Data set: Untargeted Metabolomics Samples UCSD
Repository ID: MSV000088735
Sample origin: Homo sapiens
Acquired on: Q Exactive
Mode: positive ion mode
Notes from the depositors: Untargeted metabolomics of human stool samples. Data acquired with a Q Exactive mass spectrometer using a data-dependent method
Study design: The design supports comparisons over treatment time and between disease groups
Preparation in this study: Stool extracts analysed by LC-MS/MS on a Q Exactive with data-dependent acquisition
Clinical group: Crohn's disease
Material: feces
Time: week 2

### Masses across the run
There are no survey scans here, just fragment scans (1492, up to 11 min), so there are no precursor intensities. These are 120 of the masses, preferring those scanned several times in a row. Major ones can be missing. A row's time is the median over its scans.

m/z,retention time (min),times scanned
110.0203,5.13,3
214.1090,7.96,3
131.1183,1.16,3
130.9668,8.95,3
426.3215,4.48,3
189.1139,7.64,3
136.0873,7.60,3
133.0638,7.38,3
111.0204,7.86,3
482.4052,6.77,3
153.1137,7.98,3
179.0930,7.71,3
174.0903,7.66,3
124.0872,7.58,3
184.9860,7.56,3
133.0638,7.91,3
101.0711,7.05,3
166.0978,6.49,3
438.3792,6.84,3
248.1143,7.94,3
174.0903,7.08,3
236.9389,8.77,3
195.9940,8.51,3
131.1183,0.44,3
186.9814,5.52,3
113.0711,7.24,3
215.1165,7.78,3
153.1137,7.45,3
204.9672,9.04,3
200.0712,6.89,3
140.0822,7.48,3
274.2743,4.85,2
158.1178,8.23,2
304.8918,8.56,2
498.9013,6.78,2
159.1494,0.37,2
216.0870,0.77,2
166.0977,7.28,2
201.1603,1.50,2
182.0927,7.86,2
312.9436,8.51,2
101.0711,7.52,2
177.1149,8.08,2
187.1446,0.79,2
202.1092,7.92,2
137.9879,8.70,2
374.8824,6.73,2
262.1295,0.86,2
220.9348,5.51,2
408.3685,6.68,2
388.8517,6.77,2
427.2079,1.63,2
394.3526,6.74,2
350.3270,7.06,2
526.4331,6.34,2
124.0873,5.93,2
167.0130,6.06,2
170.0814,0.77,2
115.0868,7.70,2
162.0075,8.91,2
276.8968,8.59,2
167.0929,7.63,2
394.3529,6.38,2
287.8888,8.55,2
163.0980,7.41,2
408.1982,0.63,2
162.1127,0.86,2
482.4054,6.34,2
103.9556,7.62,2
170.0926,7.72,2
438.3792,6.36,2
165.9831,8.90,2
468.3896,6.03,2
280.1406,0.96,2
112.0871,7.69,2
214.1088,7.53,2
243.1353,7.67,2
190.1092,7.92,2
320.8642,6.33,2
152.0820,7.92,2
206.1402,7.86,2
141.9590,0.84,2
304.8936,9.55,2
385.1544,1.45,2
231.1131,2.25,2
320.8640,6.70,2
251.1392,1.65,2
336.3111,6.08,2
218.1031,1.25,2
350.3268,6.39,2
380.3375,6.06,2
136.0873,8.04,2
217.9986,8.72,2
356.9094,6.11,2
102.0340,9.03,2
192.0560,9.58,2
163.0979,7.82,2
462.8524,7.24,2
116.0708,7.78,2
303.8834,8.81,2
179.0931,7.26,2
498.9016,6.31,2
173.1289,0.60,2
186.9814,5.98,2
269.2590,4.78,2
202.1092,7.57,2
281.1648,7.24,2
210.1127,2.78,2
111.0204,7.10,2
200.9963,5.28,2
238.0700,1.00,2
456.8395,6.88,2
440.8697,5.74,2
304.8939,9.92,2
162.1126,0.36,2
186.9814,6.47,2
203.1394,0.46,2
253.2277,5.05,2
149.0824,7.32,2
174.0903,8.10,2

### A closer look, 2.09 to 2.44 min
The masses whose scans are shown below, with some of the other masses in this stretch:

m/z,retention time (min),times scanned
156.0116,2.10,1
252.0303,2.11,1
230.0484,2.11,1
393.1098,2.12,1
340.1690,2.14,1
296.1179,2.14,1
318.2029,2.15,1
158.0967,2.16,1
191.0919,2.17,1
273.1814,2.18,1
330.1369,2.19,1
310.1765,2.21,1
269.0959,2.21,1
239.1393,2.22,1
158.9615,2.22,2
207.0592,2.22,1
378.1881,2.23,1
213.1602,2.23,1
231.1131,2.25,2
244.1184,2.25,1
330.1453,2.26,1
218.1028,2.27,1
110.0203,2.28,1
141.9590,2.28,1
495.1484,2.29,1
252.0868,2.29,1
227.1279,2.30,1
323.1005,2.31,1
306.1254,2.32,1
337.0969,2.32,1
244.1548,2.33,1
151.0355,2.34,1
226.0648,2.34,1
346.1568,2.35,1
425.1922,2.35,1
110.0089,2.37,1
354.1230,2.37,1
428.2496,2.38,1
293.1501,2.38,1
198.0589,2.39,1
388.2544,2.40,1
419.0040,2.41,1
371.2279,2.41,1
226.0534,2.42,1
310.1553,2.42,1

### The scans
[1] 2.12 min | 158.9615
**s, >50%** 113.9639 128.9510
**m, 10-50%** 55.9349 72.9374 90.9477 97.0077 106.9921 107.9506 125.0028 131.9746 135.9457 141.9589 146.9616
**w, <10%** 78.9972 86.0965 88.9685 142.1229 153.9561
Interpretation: Likely salt cluster ion. (p = 0.80)

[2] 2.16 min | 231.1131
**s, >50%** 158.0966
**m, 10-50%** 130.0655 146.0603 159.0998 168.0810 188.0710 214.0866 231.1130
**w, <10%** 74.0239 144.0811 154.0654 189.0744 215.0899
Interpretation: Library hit: Tetrahydroharman-3-carboxylic acid; C13H14N2O2; [M+H]+; CC1NC(C(=O)O)Cc2c1[nH]c1ccccc21.
Peak formulas, by exact mass: m/z 74.0239 C2H4NO2+; m/z 130.0655 C9H8N+ indolylmethyl (quinolinium); m/z 144.0811 C10H10N+ (C3H5NO2 lost); m/z 146.0603 C9H8NO+ (C4H7NO lost); m/z 154.0654 C11H8N+ (C2H7NO2 lost); m/z 158.0966 C11H12N+ (C2H3NO2 lost); m/z 168.0810 C12H10N+ (CH5NO2 lost); m/z 188.0710 C11H10NO2+ (C2H5N lost); m/z 214.0866 C13H12NO2+ (NH3 lost); m/z 231.1130 C13H15N2O2+ (precursor)

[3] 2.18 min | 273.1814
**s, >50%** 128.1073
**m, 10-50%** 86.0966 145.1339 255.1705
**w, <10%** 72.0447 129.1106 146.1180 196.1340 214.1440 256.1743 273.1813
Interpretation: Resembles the [M+H]+ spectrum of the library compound (CCCC(=O)NCCCCCNC(C)=O, m/z 215.1754); the precursor differs by +C2H2O2. Ion C13H25N2O4+, neutral C13H24N2O4. Treat the relationship as a lead only.
Peak formulas, by exact mass: m/z 72.0447 C3H6NO+; m/z 86.0966 C5H12N+; m/z 128.1073 C7H14NO+; m/z 145.1339 C7H17N2O+; m/z 196.1340 C11H18NO2+ (C2H7NO2 lost); m/z 214.1440 C11H20NO3+ (C2H5NO lost); m/z 255.1705 C13H23N2O3+ (H2O lost); m/z 273.1813 C13H25N2O4+ (precursor)

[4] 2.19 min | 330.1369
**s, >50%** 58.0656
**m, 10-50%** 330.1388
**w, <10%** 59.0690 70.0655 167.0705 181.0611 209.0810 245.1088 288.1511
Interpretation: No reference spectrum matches. Tentative formulas, best first: C15H24NO5S+ 0.41. By mass alone: 167.0705 C9H11O3+, 58.0656 C3H8N+.

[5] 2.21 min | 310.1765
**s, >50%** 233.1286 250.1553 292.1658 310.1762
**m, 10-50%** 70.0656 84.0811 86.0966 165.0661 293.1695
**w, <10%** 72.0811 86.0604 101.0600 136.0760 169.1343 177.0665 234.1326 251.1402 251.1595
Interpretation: Likely formula C15H23N3O4 ([M+H]+, ion C15H24N3O4+). (p = 0.88).
Peak formulas, by exact mass: m/z 70.0656 C4H8N+; m/z 72.0811 C4H10N+; m/z 84.0811 C5H10N+; m/z 86.0966 C5H12N+; m/z 101.0600 C5H9O2+; m/z 136.0760 C8H10NO+; m/z 165.0661 C8H9N2O2+; m/z 169.1343 C9H17N2O+; m/z 177.0665 C9H9N2O2+; m/z 233.1286 C13H17N2O2+ (C2H7NO2 lost); m/z 250.1553 C13H20N3O2+ (C2H4O2 lost); m/z 251.1402 C13H19N2O3+ (C2H5NO lost); m/z 292.1658 C15H22N3O3+ (H2O lost); m/z 310.1762 C15H24N3O4+ (precursor)

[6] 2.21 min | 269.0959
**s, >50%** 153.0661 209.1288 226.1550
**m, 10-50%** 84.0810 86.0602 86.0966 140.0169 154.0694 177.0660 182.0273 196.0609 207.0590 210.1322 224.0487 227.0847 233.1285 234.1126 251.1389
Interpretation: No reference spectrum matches. No confident formula. Losses from the precursor: C2H2O to 227.0847. By mass alone: 153.0661 C7H9N2O2+, 86.0966 C5H12N+, 86.0602 C4H8NO+, 84.0810 C5H10N+. Possible markers: 86.0966 (leucine or isoleucine immonium), 84.0810 (lysine or pipecolate immonium).

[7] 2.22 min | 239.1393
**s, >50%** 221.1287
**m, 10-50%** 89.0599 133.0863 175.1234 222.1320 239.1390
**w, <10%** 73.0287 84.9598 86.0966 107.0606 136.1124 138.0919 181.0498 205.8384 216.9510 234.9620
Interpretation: Likely formula C12H18N2O3 ([M+H]+, ion C12H19N2O3+). (p = 0.95).
Peak formulas, by exact mass: m/z 73.0287 C3H5O2+; m/z 107.0606 C6H7N2+; m/z 136.1124 C9H14N+; m/z 175.1234 C11H15N2+ (CH2O2 + H2O lost); m/z 221.1287 C12H17N2O2+ (H2O lost); m/z 239.1390 C12H19N2O3+ (precursor)

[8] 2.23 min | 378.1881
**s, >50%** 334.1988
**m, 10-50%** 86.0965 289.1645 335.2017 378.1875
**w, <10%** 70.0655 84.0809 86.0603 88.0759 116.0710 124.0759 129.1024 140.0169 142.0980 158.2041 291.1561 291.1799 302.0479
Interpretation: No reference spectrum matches. No confident formula. Losses from the precursor: CO2 to 334.1988. By mass alone: 86.0965 C5H12N+, 84.0809 C5H10N+, 70.0655 C4H8N+.

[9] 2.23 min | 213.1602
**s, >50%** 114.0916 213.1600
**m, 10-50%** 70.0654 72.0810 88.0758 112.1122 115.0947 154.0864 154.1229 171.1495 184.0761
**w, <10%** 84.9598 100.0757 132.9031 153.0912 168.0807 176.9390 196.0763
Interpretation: Likely formula C11H20N2O2 ([M+H]+, ion C11H21N2O2+). (p = 0.81).
Peak formulas, by exact mass: m/z 70.0654 C4H8N+; m/z 72.0810 C4H10N+; m/z 88.0758 C4H10NO+; m/z 100.0757 C5H10NO+; m/z 112.1122 C7H14N+; m/z 114.0916 C6H12NO+ (C5H9NO lost); m/z 153.0912 C9H13O2+ (C2H8N2 lost); m/z 154.0864 C8H12NO2+ (C3H9N lost); m/z 154.1229 C9H16NO+ (C2H5NO lost); m/z 171.1495 C9H19N2O+ (C2H2O lost); m/z 213.1600 C11H21N2O2+ (precursor)
Chance of each structure for C11H20N2O2 [M+H]+: N-[4-[acetyl(prop-2-enyl)amino]butyl]acetamide, C=CCN(CCCCNC(C)=O)C(C)=O, p=0.18; other, p=0.82

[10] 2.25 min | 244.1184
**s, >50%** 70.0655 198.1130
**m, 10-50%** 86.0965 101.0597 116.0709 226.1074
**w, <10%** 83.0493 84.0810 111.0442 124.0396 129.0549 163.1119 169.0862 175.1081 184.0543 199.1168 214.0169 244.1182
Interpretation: Likely formula C11H17NO5 ([M+H]+, ion C11H18NO5+). (p = 0.96).
Peak formulas, by exact mass: m/z 70.0655 C4H8N+; m/z 83.0493 C5H7O+; m/z 84.0810 C5H10N+; m/z 86.0965 C5H12N+; m/z 101.0597 C5H9O2+; m/z 111.0442 C6H7O2+; m/z 116.0709 C5H10NO2+; m/z 124.0396 C6H6NO2+; m/z 129.0549 C6H9O3+; m/z 169.0862 C9H13O3+ (C2H5NO2 lost); m/z 198.1130 C10H16NO3+ (CH2O2 lost); m/z 226.1074 C11H16NO4+ (H2O lost); m/z 244.1182 C11H18NO5+ (precursor)
Chance of each structure for C11H17NO5 [M+H]+: O=C(O)CCCCC(=O)N1CCCC1C(=O)O (in silico), p=0.20; CC(CCC(=O)OC(=O)C1CCCN1)C(=O)O, p=0.03; other, p=0.77

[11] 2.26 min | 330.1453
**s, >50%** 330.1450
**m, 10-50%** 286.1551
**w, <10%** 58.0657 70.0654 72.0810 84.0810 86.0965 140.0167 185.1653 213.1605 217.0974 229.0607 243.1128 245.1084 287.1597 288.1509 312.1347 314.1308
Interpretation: Likely formula C17H19N3O4 ([M+H]+, ion C17H20N3O4+). (p = 0.91).
Peak formulas, by exact mass: m/z 58.0657 C3H8N+; m/z 70.0654 C4H8N+; m/z 72.0810 C4H10N+; m/z 84.0810 C5H10N+; m/z 86.0965 C5H12N+; m/z 217.0974 C12H13N2O2+; m/z 229.0607 C12H9N2O3+; m/z 243.1128 C14H15N2O2+ (C3H5NO2 lost); m/z 286.1551 C16H20N3O2+ (CO2 lost); m/z 312.1347 C17H18N3O3+ (H2O lost); m/z 330.1450 C17H20N3O4+ (precursor)
Chance of each structure for C17H19N3O4 [M+H]+: O=C(O)c1cn(C2CC2)c2cc(N3CCNCC3)c(O)cc2c1=O, p=0.13; CC1COc2c(N3CCNCC3)ccc3c(=O)c(C(=O)O)cn1c23 (in silico), p=0.03; other, p=0.84

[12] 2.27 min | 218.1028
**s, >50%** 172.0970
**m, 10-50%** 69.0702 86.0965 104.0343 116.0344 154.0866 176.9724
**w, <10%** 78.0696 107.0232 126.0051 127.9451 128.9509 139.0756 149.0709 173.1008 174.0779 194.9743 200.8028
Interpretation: Likely formula C9H15NO5 ([M+H]+, ion C9H16NO5+). (p = 0.97).
Peak formulas, by exact mass: m/z 69.0702 C5H9+; m/z 86.0965 C5H12N+; m/z 104.0343 C3H6NO3+; m/z 116.0344 C4H6NO3+; m/z 139.0756 C8H11O2+ (CH5NO3 lost); m/z 154.0866 C8H12NO2+ (CH2O2 + H2O lost); m/z 172.0970 C8H14NO3+ (CH2O2 lost)
Chance of each structure for C9H15NO5 [M+H]+: 2-[(2-carboxyacetyl)amino]-3-methylpentanoic acid, CCC(C)C(NC(=O)CC(=O)O)C(=O)O (in silico), p=0.19; other, p=0.81

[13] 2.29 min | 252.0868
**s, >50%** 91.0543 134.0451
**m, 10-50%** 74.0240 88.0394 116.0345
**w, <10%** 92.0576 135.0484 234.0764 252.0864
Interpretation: Putatively Phenylacetylaspartic acid (C12H13NO5, [M+H]+): O=C(O)CC(NC(=O)Cc1ccccc1)C(=O)O.
Peak formulas, by exact mass: m/z 74.0240 C2H4NO2+; m/z 88.0394 C3H6NO2+; m/z 91.0543 C7H7+ benzyl/tropylium; m/z 116.0345 C4H6NO3+; m/z 134.0451 C4H8NO4+; m/z 234.0764 C12H12NO4+ (H2O lost); m/z 252.0864 C12H14NO5+ (precursor)

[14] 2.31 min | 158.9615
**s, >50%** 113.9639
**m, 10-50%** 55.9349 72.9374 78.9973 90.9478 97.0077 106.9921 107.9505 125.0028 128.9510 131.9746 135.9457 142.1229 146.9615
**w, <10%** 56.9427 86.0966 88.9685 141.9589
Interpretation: Likely salt cluster ion. (p = 0.80)

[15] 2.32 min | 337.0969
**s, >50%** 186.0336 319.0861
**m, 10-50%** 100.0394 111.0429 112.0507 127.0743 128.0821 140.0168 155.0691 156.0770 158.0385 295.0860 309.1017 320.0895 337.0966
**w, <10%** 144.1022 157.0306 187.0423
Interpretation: Likely formula C14H16N4O4S ([M+H]+, ion C14H17N4O4S+). (p = 0.83).
Peak formulas, by exact mass: m/z 100.0394 C4H6NO2+; m/z 111.0429 C4H5N3O+•; m/z 112.0507 C4H6N3O+; m/z 128.0821 C5H10N3O+; m/z 140.0168 C6H6NOS+; m/z 155.0691 C6H9N3O2+•; m/z 156.0770 C6H10N3O2+; m/z 158.0385 C5H8N3OS+; m/z 186.0336 C6H8N3O2S+; m/z 187.0423 C8H11O3S+; m/z 295.0860 C12H15N4O3S+ (C2H2O lost); m/z 309.1017 C13H17N4O3S+ (CO lost); m/z 319.0861 C14H15N4O3S+ (H2O lost); m/z 337.0966 C14H17N4O4S+ (precursor)

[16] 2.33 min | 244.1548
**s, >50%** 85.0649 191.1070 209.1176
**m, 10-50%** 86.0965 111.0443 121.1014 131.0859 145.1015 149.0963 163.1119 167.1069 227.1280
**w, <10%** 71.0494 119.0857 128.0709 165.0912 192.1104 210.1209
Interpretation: Ion formula C12H22NO4+; adduct and structure open. (p = 1.00).
Peak formulas, by exact mass: m/z 71.0494 C4H7O+; m/z 85.0649 C5H9O+; m/z 111.0443 C6H7O2+; m/z 119.0857 C9H11+; m/z 121.1014 C9H13+; m/z 131.0859 C10H11+; m/z 145.1015 C11H13+; m/z 149.0963 C10H13O+; m/z 163.1119 C11H15O+; m/z 165.0912 C10H13O2+; m/z 167.1069 C10H15O2+ (C2H7NO2 lost); m/z 191.1070 C12H15O2+ (2 H2O + NH3 lost); m/z 209.1176 C12H17O3+ (H2O + NH3 lost); m/z 227.1280 C12H19O4+ (NH3 lost)

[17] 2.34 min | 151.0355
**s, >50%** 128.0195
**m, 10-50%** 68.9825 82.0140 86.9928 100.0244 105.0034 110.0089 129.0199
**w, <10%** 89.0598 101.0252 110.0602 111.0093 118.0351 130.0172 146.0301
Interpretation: Probably not a sample metabolite as such: magnesium adduct ion, MgC5H7N2O2+. (p = 0.79)

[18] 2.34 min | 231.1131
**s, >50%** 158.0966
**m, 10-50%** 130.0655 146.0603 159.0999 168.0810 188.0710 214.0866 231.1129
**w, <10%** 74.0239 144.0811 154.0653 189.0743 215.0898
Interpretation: Neutral formula C13H14N2O2 ([M+H]+); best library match Tetrahydroharman-3-carboxylic acid, SMILES c1cccc2c3c([nH]c12)C(C)NC(C(=O)O)C3.
Peak formulas, by exact mass: m/z 74.0239 C2H4NO2+; m/z 130.0655 C9H8N+ indolylmethyl (quinolinium); m/z 144.0811 C10H10N+ (C3H5NO2 lost); m/z 146.0603 C9H8NO+ (C4H7NO lost); m/z 154.0653 C11H8N+ (C2H7NO2 lost); m/z 158.0966 C11H12N+ (C2H3NO2 lost); m/z 168.0810 C12H10N+ (CH5NO2 lost); m/z 188.0710 C11H10NO2+ (C2H5N lost); m/z 214.0866 C13H12NO2+ (NH3 lost); m/z 231.1129 C13H15N2O2+ (precursor)

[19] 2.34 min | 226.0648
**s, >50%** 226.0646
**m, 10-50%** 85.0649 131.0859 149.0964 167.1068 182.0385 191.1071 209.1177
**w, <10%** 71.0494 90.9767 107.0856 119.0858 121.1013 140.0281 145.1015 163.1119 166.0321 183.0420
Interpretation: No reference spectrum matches. No confident formula. By mass alone: 149.0964 C10H13O+, 145.1015 C11H13+, 131.0859 C10H11+, 121.1013 C9H13+, 119.0858 C9H11+, 107.0856 C8H11+, 85.0649 C5H9O+, 71.0494 C4H7O+.

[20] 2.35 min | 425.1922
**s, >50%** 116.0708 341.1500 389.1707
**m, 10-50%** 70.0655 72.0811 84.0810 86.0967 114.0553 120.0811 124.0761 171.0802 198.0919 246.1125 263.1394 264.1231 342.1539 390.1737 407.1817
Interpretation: Likely formula C20H28N2O8 ([M+H]+, ion C20H29N2O8+). (p = 0.92).
Peak formulas, by exact mass: m/z 70.0655 C4H8N+; m/z 72.0811 C4H10N+; m/z 84.0810 C5H10N+; m/z 86.0967 C5H12N+; m/z 114.0553 C5H8NO2+; m/z 116.0708 C5H10NO2+; m/z 120.0811 C8H10N+; m/z 124.0761 C7H10NO+; m/z 171.0802 C12H11O+; m/z 198.0919 C13H12NO+; m/z 246.1125 C14H16NO3+; m/z 263.1394 C14H19N2O3+; m/z 264.1231 C14H18NO4+; m/z 341.1500 C19H21N2O4+; m/z 389.1707 C20H25N2O6+ (2 H2O lost); m/z 407.1817 C20H27N2O7+ (H2O lost)
Chance of each structure for C20H28N2O8 [M+H]+: O=C(CNC(Cc1ccccc1)C(=O)N1CCCC1C(=O)O)C(O)C(O)C(O)CO (in silico), p=0.13; O=C(O)C1CCCN1C(=O)C(Cc1ccccc1)NCC1(O)OC(CO)C(O)C1O (in silico), p=0.04; other, p=0.83

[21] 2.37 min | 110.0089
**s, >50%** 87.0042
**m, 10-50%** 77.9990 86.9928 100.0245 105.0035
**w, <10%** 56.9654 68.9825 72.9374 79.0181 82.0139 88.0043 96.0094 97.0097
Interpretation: Probably not a sample metabolite as such: magnesium adduct ion, MgC3H4NO2+. (p = 0.94)

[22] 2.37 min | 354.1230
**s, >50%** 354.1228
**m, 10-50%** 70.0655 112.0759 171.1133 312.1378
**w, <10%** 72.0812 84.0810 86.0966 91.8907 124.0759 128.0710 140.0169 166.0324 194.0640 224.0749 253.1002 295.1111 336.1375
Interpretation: Likely formula C17H18FN3O3 ([M+Na]+, ion C17H18FN3NaO3+). Another ion of the same compound would help confirm this. (p = 0.93).
Peak formulas, by exact mass: m/z 70.0655 C4H8N+; m/z 72.0812 C4H10N+; m/z 84.0810 C5H10N+; m/z 86.0966 C5H12N+; m/z 112.0759 C6H10NO+; m/z 124.0759 C7H10NO+; m/z 128.0710 C6H10NO2+; m/z 171.1133 C8H15N2O2+; m/z 224.0749 C14H9FN2+•; m/z 253.1002 C15H15FNaO+; m/z 354.1228 C17H18FN3NaO3+ (precursor)

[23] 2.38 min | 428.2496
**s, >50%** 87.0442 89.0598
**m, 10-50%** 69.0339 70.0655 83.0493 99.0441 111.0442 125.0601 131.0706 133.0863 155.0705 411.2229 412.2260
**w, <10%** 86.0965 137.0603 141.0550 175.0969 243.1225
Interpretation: Ion formula C18H38NO10+; adduct and structure open. (p = 0.99).
Peak formulas, by exact mass: m/z 69.0339 C4H5O+; m/z 83.0493 C5H7O+; m/z 87.0442 C4H7O2+; m/z 89.0598 C4H9O2+; m/z 99.0441 C5H7O2+; m/z 111.0442 C6H7O2+; m/z 125.0601 C7H9O2+; m/z 131.0706 C6H11O3+; m/z 133.0863 C6H13O3+; m/z 137.0603 C8H9O2+; m/z 141.0550 C7H9O3+; m/z 155.0705 C8H11O3+; m/z 175.0969 C8H15O4+; m/z 411.2229 C18H35O10+ (NH3 lost)

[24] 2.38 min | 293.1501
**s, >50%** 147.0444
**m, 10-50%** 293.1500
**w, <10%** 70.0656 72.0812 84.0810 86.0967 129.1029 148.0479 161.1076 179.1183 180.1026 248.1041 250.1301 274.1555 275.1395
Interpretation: Likely formula C15H20N2O4 ([M+H]+, ion C15H21N2O4+). (p = 0.96).
Peak formulas, by exact mass: m/z 84.0810 C5H10N+; m/z 86.0967 C5H12N+; m/z 129.1029 C6H13N2O+; m/z 147.0444 C9H7O2+; m/z 179.1183 C10H15N2O+; m/z 275.1395 C15H19N2O3+ (H2O lost); m/z 293.1500 C15H21N2O4+ (precursor)
Chance of each structure for C15H20N2O4 [M+H]+: NCCCCC(NC(=O)C=Cc1ccc(O)cc1)C(=O)O (in silico), p=0.08; NC(CCCCNC(=O)C=Cc1ccc(O)cc1)C(=O)O (in silico), p=0.06; Phenyl-butyryl-glutamine, NC(=O)CCC(NC(=O)CCCc1ccccc1)C(=O)O, p=0.06; other, p=0.80

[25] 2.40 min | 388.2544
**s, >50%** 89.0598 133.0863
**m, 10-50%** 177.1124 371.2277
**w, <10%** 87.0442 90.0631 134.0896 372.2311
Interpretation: C16H34O9, seen as [M+NH4]+; assigned to Octaethylene glycol, OCCOCCOCCOCCOCCOCCOCCOCCO. (p = 0.90).
Peak formulas, by exact mass: m/z 89.0598 C4H9O2+; m/z 133.0863 C6H13O3+; m/z 177.1124 C8H17O4+; m/z 371.2277 C16H35O9+ (NH3 lost)
Chance of each structure for C16H34O9 [M+NH4]+: Octaethylene glycol, OCCOCCOCCOCCOCCOCCOCCOCCO, p=0.90; other, p=0.10

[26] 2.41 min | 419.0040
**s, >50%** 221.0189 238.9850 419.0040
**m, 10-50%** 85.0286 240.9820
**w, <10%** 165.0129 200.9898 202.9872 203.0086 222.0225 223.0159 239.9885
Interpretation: Formula C12H19Cl3O8, ion [M+Na]+. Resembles Sucralose (OCC1OC(OC2(CCl)OC(CCl)C(O)C2O)C(O)C(O)C1Cl) but not peak for peak; possibly an isomer.
Peak formulas, by exact mass: m/z 85.0286 C4H5O2+; m/z 203.0086 C6H9ClNaO4+; m/z 221.0189 C6H11ClNaO5+; m/z 238.9850 C6H10Cl2NaO4+; m/z 419.0040 C12H19Cl3NaO8+ (precursor)

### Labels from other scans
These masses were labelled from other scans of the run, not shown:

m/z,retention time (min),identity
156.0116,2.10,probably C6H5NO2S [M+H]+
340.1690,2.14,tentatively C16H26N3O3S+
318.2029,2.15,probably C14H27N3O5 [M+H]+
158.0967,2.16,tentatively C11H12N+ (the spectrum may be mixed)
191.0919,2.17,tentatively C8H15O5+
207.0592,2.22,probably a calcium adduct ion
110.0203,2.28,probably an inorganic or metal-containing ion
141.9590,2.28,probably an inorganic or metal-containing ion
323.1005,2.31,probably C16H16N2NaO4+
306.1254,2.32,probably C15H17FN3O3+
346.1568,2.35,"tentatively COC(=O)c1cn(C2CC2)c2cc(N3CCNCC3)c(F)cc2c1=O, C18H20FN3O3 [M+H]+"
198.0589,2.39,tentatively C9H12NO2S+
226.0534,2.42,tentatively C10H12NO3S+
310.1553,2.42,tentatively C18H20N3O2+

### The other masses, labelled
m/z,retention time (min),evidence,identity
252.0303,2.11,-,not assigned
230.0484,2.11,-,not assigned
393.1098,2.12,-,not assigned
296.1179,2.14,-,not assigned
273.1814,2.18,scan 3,probably C13H24N2O4 [M+H]+
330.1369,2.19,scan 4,not assigned
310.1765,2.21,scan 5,probably C15H23N3O4 [M+H]+
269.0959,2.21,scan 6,not assigned
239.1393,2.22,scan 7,probably C12H18N2O3 [M+H]+
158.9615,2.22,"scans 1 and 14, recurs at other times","probably a salt cluster ion (perhaps background, or a peak's tail)"
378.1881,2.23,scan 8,not assigned
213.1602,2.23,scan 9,probably C11H20N2O2 [M+H]+
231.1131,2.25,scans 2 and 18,"putatively Tetrahydroharman-3-carboxylic acid, C13H14N2O2 [M+H]+"
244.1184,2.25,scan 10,probably C11H17NO5 [M+H]+
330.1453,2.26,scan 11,probably C17H19N3O4 [M+H]+
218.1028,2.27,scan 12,probably C9H15NO5 [M+H]+
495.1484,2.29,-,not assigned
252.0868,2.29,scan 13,"putatively Phenylacetylaspartic acid, C12H13NO5 [M+H]+"
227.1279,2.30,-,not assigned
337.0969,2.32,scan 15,probably C14H16N4O4S [M+H]+
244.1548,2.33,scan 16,C12H22NO4+
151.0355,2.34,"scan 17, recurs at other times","probably a magnesium adduct ion (perhaps background, or a peak's tail)"
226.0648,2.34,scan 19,not assigned
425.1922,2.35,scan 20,probably C20H28N2O8 [M+H]+
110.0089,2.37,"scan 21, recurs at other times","probably a magnesium adduct ion (perhaps background, or a peak's tail)"
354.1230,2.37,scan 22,probably C17H18FN3O3 [M+Na]+
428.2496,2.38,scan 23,C18H38NO10+
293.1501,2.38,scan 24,probably C15H20N2O4 [M+H]+
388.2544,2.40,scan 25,"Octaethylene glycol, C16H34O9 [M+NH4]+, usually a lab contaminant"
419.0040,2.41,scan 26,"tentatively Sucralose or an isomer, C12H19Cl3O8 [M+Na]+"
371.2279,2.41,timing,"probably [M+H]+ of the molecule that gives 388.2544 (Octaethylene glycol), usually a lab contaminant"

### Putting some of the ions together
- At 2.40 min, 2 masses probably come from one molecule, Octaethylene glycol (C16H34O9), usually a lab contaminant: 388.2544 [M+NH4]+ and 371.2279 [M+H]+.